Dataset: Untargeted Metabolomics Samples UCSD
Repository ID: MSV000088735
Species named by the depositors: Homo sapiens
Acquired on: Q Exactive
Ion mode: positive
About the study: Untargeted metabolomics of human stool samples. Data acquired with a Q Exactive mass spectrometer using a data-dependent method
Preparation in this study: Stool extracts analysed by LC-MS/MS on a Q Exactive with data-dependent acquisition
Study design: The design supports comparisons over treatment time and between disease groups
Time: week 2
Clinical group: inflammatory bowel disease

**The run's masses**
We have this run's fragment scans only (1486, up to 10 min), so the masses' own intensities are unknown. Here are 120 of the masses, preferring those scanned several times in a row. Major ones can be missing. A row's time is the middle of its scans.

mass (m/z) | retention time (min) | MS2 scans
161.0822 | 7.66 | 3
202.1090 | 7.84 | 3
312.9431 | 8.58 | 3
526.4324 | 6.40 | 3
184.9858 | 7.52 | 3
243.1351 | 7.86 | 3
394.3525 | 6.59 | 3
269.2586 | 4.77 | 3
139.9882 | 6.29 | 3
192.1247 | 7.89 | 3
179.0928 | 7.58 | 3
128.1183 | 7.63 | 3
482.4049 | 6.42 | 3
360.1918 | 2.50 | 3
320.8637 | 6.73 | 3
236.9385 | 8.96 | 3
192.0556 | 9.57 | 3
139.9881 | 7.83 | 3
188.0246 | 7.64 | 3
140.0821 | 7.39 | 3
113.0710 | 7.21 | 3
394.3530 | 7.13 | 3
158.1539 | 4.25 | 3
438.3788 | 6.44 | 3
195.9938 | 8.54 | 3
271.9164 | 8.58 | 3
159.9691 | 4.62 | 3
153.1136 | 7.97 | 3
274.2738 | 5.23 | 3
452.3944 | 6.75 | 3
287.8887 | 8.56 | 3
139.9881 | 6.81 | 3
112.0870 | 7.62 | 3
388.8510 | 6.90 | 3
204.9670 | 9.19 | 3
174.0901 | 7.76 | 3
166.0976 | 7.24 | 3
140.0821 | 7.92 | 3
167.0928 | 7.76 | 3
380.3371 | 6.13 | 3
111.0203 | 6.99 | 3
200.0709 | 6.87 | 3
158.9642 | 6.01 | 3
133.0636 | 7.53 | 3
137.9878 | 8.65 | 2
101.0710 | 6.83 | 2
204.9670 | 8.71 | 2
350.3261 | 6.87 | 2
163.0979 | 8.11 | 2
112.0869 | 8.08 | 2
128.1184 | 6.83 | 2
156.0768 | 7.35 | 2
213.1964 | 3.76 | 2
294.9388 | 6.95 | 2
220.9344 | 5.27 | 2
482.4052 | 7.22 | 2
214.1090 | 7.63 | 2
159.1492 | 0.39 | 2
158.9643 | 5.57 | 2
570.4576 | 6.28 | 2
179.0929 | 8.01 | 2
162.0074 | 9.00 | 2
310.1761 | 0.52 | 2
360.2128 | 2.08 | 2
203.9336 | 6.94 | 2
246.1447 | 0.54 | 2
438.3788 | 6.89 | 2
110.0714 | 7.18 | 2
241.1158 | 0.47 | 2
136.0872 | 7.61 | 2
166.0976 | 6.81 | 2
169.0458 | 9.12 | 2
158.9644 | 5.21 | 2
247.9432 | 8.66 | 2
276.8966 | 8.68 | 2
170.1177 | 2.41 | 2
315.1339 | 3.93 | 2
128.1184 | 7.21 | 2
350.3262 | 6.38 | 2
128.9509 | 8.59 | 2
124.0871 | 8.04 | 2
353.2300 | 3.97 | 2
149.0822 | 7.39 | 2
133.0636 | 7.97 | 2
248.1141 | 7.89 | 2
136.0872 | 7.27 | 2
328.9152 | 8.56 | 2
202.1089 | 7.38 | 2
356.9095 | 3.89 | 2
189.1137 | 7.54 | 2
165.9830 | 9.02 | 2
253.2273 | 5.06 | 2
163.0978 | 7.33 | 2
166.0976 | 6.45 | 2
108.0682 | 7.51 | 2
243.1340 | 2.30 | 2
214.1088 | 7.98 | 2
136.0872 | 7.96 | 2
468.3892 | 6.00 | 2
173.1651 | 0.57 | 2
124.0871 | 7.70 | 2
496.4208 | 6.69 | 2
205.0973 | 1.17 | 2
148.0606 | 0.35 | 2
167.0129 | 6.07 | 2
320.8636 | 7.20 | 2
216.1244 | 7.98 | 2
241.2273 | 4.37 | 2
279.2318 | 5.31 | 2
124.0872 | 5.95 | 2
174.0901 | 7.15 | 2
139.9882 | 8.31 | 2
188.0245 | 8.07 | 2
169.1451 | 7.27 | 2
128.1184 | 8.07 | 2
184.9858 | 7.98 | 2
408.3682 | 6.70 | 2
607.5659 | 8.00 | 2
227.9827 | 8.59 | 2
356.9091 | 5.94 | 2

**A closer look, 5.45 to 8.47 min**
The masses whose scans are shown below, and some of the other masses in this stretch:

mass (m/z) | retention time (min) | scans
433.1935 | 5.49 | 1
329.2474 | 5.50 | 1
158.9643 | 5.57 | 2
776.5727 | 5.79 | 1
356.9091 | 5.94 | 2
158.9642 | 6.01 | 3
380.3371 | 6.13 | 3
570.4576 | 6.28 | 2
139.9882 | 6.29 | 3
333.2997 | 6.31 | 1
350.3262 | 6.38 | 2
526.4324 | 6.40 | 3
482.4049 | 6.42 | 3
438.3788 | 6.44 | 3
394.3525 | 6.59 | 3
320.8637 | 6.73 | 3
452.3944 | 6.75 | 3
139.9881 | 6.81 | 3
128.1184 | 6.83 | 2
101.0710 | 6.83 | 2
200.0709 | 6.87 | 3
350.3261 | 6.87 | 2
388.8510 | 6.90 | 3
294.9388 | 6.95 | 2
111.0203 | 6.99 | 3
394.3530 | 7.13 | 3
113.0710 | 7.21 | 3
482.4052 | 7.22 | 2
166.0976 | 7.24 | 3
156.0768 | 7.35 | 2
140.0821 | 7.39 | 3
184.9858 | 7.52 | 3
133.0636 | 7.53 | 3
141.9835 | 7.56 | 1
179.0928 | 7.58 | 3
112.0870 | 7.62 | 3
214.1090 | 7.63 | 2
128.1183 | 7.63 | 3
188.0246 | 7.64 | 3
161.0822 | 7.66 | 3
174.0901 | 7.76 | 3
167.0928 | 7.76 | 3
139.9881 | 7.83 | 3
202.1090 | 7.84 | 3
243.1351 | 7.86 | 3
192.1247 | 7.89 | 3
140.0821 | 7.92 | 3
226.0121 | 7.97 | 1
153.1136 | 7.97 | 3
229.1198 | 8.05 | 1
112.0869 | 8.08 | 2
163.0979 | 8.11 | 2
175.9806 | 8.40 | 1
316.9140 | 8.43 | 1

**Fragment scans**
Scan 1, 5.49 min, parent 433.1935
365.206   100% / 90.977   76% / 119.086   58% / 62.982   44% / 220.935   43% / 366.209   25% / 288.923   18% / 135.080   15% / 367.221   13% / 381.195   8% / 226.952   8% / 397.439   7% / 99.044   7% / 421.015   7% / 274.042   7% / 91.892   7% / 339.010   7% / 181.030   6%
Small ions: 135.080 C9H11O+, 119.086 C9H11+, 99.044 C5H7O2+. Formula: undetermined. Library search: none.

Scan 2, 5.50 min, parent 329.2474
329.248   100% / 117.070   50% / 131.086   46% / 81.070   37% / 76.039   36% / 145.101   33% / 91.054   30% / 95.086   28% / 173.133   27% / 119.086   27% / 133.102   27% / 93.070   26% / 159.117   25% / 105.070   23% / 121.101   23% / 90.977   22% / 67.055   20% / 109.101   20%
Probably FA 22:5;O, C22H34O3, as [M+H-H2O]+. Estimated probability 0.82.
Annotated peaks:
67.055 C5H7+
81.070 C6H9+
91.054 C7H7+
93.070 C7H9+
95.086 C7H11+
105.070 C8H9+
109.101 C8H13+
117.070 C9H9+
119.086 C9H11+
121.101 C9H13+
131.086 C10H11+
133.102 C10H13+
145.101 C11H13+
159.117 C12H15+
173.133 C13H17+
329.248 C22H33O2+ (precursor)

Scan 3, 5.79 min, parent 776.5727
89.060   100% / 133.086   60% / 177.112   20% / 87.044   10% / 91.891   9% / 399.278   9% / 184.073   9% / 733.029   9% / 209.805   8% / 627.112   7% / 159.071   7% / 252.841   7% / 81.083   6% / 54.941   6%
Tentative composition C38H82NO14+. Estimated probability 0.50. Likely class: Organooxygen compounds.
Annotated peaks:
87.044 C4H7O2+
89.060 C4H9O2+
133.086 C6H13O3+
177.112 C8H17O4+
Possible structures for C38H78O14 [M+NH4]+ (probability):
0.42 CCCCCCCCCCCCOCCOCCOCCOCCOCCOCCOCCOCCOCCOCCOCCOCCOCCO
0.58 other

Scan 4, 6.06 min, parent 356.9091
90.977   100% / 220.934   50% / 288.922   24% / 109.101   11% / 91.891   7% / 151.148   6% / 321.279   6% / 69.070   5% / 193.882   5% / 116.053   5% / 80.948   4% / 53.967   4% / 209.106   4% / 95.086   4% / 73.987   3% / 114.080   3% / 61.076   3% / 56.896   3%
Small ions: 151.148 C11H19+, 109.101 C8H13+, 69.070 C5H9+. Formula: undetermined. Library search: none.

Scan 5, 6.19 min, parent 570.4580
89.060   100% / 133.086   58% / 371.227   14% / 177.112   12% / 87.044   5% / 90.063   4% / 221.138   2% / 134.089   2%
C29H64NO9+; most likely C29H60O9 as [M+NH4]+. No structure assigned. Estimated probability 0.96. Likely class: Organooxygen compounds.
Annotated peaks:
87.044 C4H7O2+
89.060 C4H9O2+
133.086 C6H13O3+
177.112 C8H17O4+
371.227 C16H35O9+
Possible structures for C29H60O9 [M+NH4]+ (probability):
0.26 CCCCCCCCCCCC(C)OCCOCCOCCOCCOCCOCCOCCOCCO
0.14 CCCCCCCCCCCCCOCCOCCOCCOCCOCCOCCOCCOCCO
0.04 CCCCCCCCCCC(CC)OCCOCCOCCOCCOCCOCCOCCOCCO (in silico)
0.03 CCCCCCC(CCCCCC)OCCOCCOCCOCCOCCOCCOCCOCCO (in silico)
0.53 other

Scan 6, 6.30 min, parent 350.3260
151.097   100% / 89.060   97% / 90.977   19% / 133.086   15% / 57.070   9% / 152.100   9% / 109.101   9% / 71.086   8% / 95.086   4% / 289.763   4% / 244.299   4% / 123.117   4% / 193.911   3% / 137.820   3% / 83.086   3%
C19H44NO4+; most likely C19H40O4 as [M+NH4]+. No structure assigned. Estimated probability 0.94. Likely class: Organooxygen compounds.
Annotated peaks:
57.070 C4H9+
71.086 C5H11+
95.086 C7H11+
109.101 C8H13+
151.097 C6H15O4+
Possible structures for C19H40O4 [M+NH4]+ (probability):
0.50 2-[2-(2-tridecoxyethoxy)ethoxy]ethanol, CCCCCCCCCCCCCOCCOCCOCCO
0.09 2-[2-(2-tridecan-2-yloxyethoxy)ethoxy]ethanol, CCCCCCCCCCCC(C)OCCOCCOCCO
0.41 other

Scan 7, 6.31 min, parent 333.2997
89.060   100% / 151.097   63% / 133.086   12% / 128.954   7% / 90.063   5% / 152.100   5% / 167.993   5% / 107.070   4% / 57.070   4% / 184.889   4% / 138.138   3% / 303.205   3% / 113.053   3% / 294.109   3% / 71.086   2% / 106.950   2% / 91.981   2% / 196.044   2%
Comes out with scan 6, and together they fit one molecule, C19H40O4, as [M+NH4]+ there and [M+H]+ here. Tentatively 2-[2-(2-tridecoxyethoxy)ethoxy]ethanol, CCCCCCCCCCCCCOCCOCCOCCO or a related isomer (C19H40O4, [M+H]+). Estimated probability 0.70. Likely class: Organooxygen compounds.
Annotated peaks:
107.070 C4H11O3+
151.097 C6H15O4+

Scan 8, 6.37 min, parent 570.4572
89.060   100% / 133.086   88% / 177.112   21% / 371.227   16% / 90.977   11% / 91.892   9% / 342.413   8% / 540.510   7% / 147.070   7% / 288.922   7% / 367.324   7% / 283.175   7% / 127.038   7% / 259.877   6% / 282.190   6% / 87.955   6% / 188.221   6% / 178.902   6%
Tentative composition C29H64NO9+. The call may need more than this one scan. Estimated probability 0.70.
Annotated peaks:
89.060 C4H9O2+
133.086 C6H13O3+
177.112 C8H17O4+
283.175 C12H27O7+
371.227 C16H35O9+

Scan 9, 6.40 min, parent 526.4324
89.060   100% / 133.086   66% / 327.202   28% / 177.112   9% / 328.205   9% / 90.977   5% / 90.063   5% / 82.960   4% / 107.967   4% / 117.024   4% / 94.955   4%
C27H60NO8+; most likely C27H56O8 as [M+NH4]+. No structure assigned. Estimated probability 0.97. Likely class: Organooxygen compounds.
Annotated peaks:
327.202 C14H31O8+
Possible structures for C27H56O8 [M+NH4]+ (probability):
0.19 CCCCCCCCCCCCCOCCOCCOCCOCCOCCOCCOCCO
0.10 CCCCCCCCCCCC(C)OCCOCCOCCOCCOCCOCCOCCO (in silico)
0.71 other

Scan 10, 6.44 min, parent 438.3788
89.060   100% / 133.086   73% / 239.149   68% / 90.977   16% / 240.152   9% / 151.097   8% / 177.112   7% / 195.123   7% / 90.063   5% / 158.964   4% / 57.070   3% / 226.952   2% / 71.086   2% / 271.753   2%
C23H52NO6+; most likely C23H48O6 as [M+NH4]+. No structure assigned. Estimated probability 0.90. Likely class: Organooxygen compounds.
Annotated peaks:
151.097 C6H15O4+
195.123 C8H19O5+
239.149 C10H23O6+
Possible structures for C23H48O6 [M+NH4]+ (probability):
0.13 2-[2-[2-[2-(2-tridecoxyethoxy)ethoxy]ethoxy]ethoxy]ethanol, CCCCCCCCCCCCCOCCOCCOCCOCCOCCO
0.08 CCCCCCCCCCCC(C)OCCOCCOCCOCCOCCO (in silico)
0.03 CCCCCCCC(CCCCC)OCCOCCOCCOCCOCCO
0.76 other

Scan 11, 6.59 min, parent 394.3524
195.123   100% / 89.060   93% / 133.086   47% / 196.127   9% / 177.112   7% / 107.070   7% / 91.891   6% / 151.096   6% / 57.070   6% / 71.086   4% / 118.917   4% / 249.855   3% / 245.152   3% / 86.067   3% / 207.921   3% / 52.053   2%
C21H48NO5+; most likely C21H44O5 as [M+NH4]+. No structure assigned. Estimated probability 0.98. Likely class: Organooxygen compounds.
Annotated peaks:
57.070 C4H9+
71.086 C5H11+
107.070 C4H11O3+
151.096 C6H15O4+
195.123 C8H19O5+
Possible structures for C21H44O5 [M+NH4]+ (probability):
0.13 2-[2-[2-(2-tridecoxyethoxy)ethoxy]ethoxy]ethanol, CCCCCCCCCCCCCOCCOCCOCCOCCO
0.06 2-[2-[2-(2-tridecan-7-yloxyethoxy)ethoxy]ethoxy]ethanol, CCCCCCC(CCCCCC)OCCOCCOCCOCCO
0.04 CCCCCCCCCCCC(C)OCCOCCOCCOCCO (in silico)
0.77 other

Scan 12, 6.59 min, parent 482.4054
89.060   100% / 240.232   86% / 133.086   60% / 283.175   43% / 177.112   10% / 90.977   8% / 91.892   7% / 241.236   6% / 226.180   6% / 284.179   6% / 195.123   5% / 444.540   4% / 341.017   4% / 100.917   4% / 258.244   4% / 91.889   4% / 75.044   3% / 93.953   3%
Composition C25H56NO7+; not identified further. Estimated probability 0.98. Likely class: Organooxygen compounds.
Annotated peaks:
195.123 C8H19O5+
226.180 C13H24NO2+
240.232 C15H30NO+
283.175 C12H27O7+

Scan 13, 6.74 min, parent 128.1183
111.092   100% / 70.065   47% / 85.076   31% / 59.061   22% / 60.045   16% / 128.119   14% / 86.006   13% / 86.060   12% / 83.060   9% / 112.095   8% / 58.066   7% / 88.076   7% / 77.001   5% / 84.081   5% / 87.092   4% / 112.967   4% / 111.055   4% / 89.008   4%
Composition C6H14N3+; not identified further. Estimated probability 1.00.
Annotated peaks:
58.066 C3H8N+
59.061 C2H7N2+
70.065 C4H8N+
83.060 C4H7N2+
84.081 C5H10N+
85.076 C4H9N2+
87.092 C4H11N2+
111.092 C6H11N2+
128.119 C6H14N3+ (precursor)
Possible structures for C6H13N3 [M+H]+ (probability):
0.10 2-(2-methyl-4,5-dihydroimidazol-1-yl)ethanamine, CC1=NCCN1CCN
0.90 other

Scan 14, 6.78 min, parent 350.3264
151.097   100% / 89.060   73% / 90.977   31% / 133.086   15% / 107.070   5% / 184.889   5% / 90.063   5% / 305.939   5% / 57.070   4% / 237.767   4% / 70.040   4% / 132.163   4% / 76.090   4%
C19H44NO4+; most likely C19H40O4 as [M+NH4]+. No structure assigned. Estimated probability 0.93. Likely class: Organooxygen compounds.
Annotated peaks:
57.070 C4H9+
107.070 C4H11O3+
151.097 C6H15O4+
Possible structures for C19H40O4 [M+NH4]+ (probability):
0.50 2-[2-(2-tridecoxyethoxy)ethoxy]ethanol, CCCCCCCCCCCCCOCCOCCOCCO
0.09 2-[2-(2-tridecan-2-yloxyethoxy)ethoxy]ethanol, CCCCCCCCCCCC(C)OCCOCCOCCO
0.41 other

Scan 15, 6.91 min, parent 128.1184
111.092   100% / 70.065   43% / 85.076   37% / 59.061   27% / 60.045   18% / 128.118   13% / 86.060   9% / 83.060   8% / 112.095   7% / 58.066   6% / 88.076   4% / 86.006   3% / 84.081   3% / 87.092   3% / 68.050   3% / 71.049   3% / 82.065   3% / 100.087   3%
Composition C6H14N3+; not identified further. Estimated probability 1.00.
Annotated peaks:
58.066 C3H8N+
59.061 C2H7N2+
70.065 C4H8N+
83.060 C4H7N2+
85.076 C4H9N2+
111.092 C6H11N2+
128.118 C6H14N3+ (precursor)
Possible structures for C6H13N3 [M+H]+ (probability):
0.10 2-(2-methyl-4,5-dihydroimidazol-1-yl)ethanamine, CC1=NCCN1CCN
0.90 other

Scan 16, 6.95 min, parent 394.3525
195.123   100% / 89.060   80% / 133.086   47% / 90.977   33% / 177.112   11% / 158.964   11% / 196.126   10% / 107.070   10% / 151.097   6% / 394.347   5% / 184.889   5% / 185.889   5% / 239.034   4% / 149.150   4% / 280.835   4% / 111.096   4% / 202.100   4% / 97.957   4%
C21H48NO5+; most likely C21H44O5 as [M+NH4]+. No structure assigned. Estimated probability 0.96. Likely class: Organooxygen compounds.
Annotated peaks:
107.070 C4H11O3+
151.097 C6H15O4+
195.123 C8H19O5+
Possible structures for C21H44O5 [M+NH4]+ (probability):
0.13 2-[2-[2-(2-tridecoxyethoxy)ethoxy]ethoxy]ethanol, CCCCCCCCCCCCCOCCOCCOCCOCCO
0.06 2-[2-[2-(2-tridecan-7-yloxyethoxy)ethoxy]ethoxy]ethanol, CCCCCCC(CCCCCC)OCCOCCOCCOCCO
0.04 CCCCCCCCCCCC(C)OCCOCCOCCOCCO (in silico)
0.77 other

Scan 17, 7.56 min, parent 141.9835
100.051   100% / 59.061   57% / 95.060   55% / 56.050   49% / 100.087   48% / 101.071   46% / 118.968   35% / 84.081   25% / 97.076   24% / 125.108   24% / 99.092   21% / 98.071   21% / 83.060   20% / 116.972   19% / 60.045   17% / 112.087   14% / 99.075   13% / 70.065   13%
Formula: undetermined. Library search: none.

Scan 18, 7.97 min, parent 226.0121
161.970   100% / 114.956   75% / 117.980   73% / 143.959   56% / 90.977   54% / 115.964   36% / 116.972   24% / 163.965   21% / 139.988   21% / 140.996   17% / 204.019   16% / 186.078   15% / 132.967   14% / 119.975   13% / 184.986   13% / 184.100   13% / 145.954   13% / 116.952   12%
Reads as inorganic or metal-containing ion. Estimated probability 0.80.

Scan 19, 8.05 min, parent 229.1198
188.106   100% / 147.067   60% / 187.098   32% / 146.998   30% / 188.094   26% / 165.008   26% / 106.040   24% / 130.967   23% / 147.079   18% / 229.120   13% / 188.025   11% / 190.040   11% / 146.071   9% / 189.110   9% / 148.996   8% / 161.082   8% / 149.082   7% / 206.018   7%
Tentative composition C11H13N6+. The call may need more than this one scan. Estimated probability 0.68.
Annotated peaks:
106.040 C5H4N3+
146.071 C8H8N3+
147.067 C7H7N4+
147.079 C8H9N3+•
149.082 C7H9N4+
161.082 C8H9N4+
187.098 C10H11N4+
188.094 C9H10N5+
188.106 C10H12N4+•
229.120 C11H13N6+ (precursor)

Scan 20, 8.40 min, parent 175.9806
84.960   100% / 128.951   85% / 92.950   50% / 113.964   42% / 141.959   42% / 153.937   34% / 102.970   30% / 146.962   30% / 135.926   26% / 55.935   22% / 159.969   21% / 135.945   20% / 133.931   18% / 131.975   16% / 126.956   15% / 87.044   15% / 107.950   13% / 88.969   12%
Reads as inorganic or metal-containing ion. Estimated probability 0.80.

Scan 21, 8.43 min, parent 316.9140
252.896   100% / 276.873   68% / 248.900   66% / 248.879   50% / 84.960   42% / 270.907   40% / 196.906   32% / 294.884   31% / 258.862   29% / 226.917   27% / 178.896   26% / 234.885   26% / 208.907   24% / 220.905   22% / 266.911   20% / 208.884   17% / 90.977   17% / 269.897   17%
Formula: undetermined. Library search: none.

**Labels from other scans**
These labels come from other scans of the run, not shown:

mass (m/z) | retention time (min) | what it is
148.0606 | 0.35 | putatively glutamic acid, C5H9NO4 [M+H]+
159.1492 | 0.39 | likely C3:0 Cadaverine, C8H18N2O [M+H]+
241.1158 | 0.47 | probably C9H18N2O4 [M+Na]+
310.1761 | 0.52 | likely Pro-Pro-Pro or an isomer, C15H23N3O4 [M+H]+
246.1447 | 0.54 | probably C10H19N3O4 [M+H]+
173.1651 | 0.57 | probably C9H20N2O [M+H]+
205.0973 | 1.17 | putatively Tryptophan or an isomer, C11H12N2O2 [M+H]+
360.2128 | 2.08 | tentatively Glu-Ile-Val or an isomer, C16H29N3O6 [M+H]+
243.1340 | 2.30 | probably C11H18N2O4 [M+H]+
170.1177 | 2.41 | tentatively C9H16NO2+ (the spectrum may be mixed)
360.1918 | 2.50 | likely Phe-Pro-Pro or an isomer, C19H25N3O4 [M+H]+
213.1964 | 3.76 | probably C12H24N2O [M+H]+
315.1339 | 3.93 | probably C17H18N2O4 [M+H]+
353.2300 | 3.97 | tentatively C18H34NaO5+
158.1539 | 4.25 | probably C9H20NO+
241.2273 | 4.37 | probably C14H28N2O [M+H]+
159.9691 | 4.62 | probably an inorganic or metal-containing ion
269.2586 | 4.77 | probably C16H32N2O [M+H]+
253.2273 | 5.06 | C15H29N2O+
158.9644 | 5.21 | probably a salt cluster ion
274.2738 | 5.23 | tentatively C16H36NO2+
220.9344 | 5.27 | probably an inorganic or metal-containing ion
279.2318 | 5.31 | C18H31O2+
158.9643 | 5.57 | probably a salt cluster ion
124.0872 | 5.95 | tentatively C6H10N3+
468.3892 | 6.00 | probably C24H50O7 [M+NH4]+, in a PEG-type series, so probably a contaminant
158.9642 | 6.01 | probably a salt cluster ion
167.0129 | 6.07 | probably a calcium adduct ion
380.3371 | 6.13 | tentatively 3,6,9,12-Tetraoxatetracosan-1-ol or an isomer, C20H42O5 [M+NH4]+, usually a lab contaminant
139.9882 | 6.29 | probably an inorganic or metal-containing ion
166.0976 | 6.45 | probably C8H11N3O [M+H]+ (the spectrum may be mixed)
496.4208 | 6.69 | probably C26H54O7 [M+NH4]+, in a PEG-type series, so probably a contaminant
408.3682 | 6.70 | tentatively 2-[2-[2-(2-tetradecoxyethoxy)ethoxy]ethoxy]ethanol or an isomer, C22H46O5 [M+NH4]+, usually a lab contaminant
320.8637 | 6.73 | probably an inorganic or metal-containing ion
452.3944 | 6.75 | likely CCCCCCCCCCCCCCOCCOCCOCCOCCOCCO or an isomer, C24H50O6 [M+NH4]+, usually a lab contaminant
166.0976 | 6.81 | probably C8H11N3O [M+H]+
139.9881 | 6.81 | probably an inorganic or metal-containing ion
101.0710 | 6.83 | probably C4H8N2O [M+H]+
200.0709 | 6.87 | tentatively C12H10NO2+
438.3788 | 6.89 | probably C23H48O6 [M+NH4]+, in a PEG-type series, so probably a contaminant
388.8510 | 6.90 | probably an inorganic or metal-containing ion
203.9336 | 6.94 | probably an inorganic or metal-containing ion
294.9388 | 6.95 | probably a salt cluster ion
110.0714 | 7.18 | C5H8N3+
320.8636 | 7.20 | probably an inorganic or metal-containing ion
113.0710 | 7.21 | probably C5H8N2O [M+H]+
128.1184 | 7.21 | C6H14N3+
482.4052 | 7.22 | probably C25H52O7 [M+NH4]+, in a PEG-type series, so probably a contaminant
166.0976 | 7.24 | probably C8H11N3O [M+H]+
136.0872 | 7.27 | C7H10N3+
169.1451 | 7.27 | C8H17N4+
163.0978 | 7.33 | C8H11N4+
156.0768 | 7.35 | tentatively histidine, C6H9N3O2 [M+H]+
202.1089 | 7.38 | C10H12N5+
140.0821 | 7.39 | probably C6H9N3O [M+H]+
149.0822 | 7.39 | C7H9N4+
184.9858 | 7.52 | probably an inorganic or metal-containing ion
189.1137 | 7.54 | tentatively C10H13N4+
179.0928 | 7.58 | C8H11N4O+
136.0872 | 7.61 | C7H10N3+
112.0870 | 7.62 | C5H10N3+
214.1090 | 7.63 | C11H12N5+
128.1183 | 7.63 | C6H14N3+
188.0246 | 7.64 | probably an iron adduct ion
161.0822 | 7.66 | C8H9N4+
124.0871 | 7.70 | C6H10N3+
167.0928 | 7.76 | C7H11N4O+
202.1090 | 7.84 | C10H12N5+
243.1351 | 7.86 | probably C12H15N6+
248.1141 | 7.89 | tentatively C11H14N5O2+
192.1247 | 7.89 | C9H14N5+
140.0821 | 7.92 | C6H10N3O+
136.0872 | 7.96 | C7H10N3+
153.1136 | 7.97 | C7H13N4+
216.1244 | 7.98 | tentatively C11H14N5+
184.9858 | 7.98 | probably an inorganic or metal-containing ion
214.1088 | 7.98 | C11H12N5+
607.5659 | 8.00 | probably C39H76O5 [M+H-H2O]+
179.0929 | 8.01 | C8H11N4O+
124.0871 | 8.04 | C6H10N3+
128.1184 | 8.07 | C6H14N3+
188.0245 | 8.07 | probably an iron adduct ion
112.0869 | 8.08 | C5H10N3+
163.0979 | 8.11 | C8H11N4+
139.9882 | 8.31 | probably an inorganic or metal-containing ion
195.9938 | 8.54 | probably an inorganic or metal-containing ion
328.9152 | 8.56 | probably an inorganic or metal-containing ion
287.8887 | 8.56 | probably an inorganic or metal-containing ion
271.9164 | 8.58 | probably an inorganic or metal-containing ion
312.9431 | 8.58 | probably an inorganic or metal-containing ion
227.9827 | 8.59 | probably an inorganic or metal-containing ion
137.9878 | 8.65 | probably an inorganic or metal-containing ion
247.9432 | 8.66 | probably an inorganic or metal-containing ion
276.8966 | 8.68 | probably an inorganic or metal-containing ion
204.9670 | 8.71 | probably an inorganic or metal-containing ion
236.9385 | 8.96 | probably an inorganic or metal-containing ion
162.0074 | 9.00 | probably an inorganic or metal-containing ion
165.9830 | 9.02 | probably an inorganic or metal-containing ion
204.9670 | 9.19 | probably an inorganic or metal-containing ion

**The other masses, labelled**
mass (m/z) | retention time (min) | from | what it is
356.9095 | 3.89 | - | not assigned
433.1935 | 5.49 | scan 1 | not assigned
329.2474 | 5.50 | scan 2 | likely FA 22:5;O, C22H34O3 [M+H-H2O]+
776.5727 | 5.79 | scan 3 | tentatively C38H82NO14+
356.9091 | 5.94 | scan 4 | not assigned
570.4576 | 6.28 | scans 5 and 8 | probably C29H60O9 [M+NH4]+, in a PEG-type series, so probably a contaminant
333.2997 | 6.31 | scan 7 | tentatively 2-[2-(2-tridecoxyethoxy)ethoxy]ethanol or an isomer, C19H40O4 [M+H]+, usually a lab contaminant
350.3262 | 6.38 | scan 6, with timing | probably [M+NH4]+ of the molecule that gives 333.2997 (tentatively 2-[2-(2-tridecoxyethoxy)ethoxy]ethanol or an isomer), usually a lab contaminant
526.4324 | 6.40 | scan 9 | probably C27H56O8 [M+NH4]+, in a PEG-type series, so probably a contaminant
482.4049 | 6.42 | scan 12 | C25H56NO7+, in a PEG-type series, so probably a contaminant
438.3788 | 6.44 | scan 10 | probably C23H48O6 [M+NH4]+, in a PEG-type series, so probably a contaminant
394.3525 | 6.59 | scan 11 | probably C21H44O5 [M+NH4]+, in a PEG-type series, so probably a contaminant
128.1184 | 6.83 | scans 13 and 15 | C6H14N3+
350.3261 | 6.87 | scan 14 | probably C19H40O4 [M+NH4]+, in a PEG-type series, so probably a contaminant
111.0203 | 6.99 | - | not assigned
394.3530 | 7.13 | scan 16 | probably C21H44O5 [M+NH4]+, in a PEG-type series, so probably a contaminant
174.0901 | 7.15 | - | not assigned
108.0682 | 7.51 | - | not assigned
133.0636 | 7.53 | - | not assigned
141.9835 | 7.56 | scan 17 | not assigned
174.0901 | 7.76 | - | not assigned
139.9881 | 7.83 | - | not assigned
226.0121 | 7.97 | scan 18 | probably an inorganic or metal-containing ion
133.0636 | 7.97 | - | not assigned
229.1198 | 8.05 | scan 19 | tentatively C11H13N6+
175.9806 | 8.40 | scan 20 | probably an inorganic or metal-containing ion
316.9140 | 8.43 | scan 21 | not assigned
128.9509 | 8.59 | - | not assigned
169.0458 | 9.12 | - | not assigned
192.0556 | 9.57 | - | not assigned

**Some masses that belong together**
- At 6.31 min, 2 masses probably come from one molecule, tentatively 2-[2-(2-tridecoxyethoxy)ethoxy]ethanol or an isomer (C19H40O4), usually a lab contaminant: 333.2997 [M+H]+ and 350.3262 [M+NH4]+.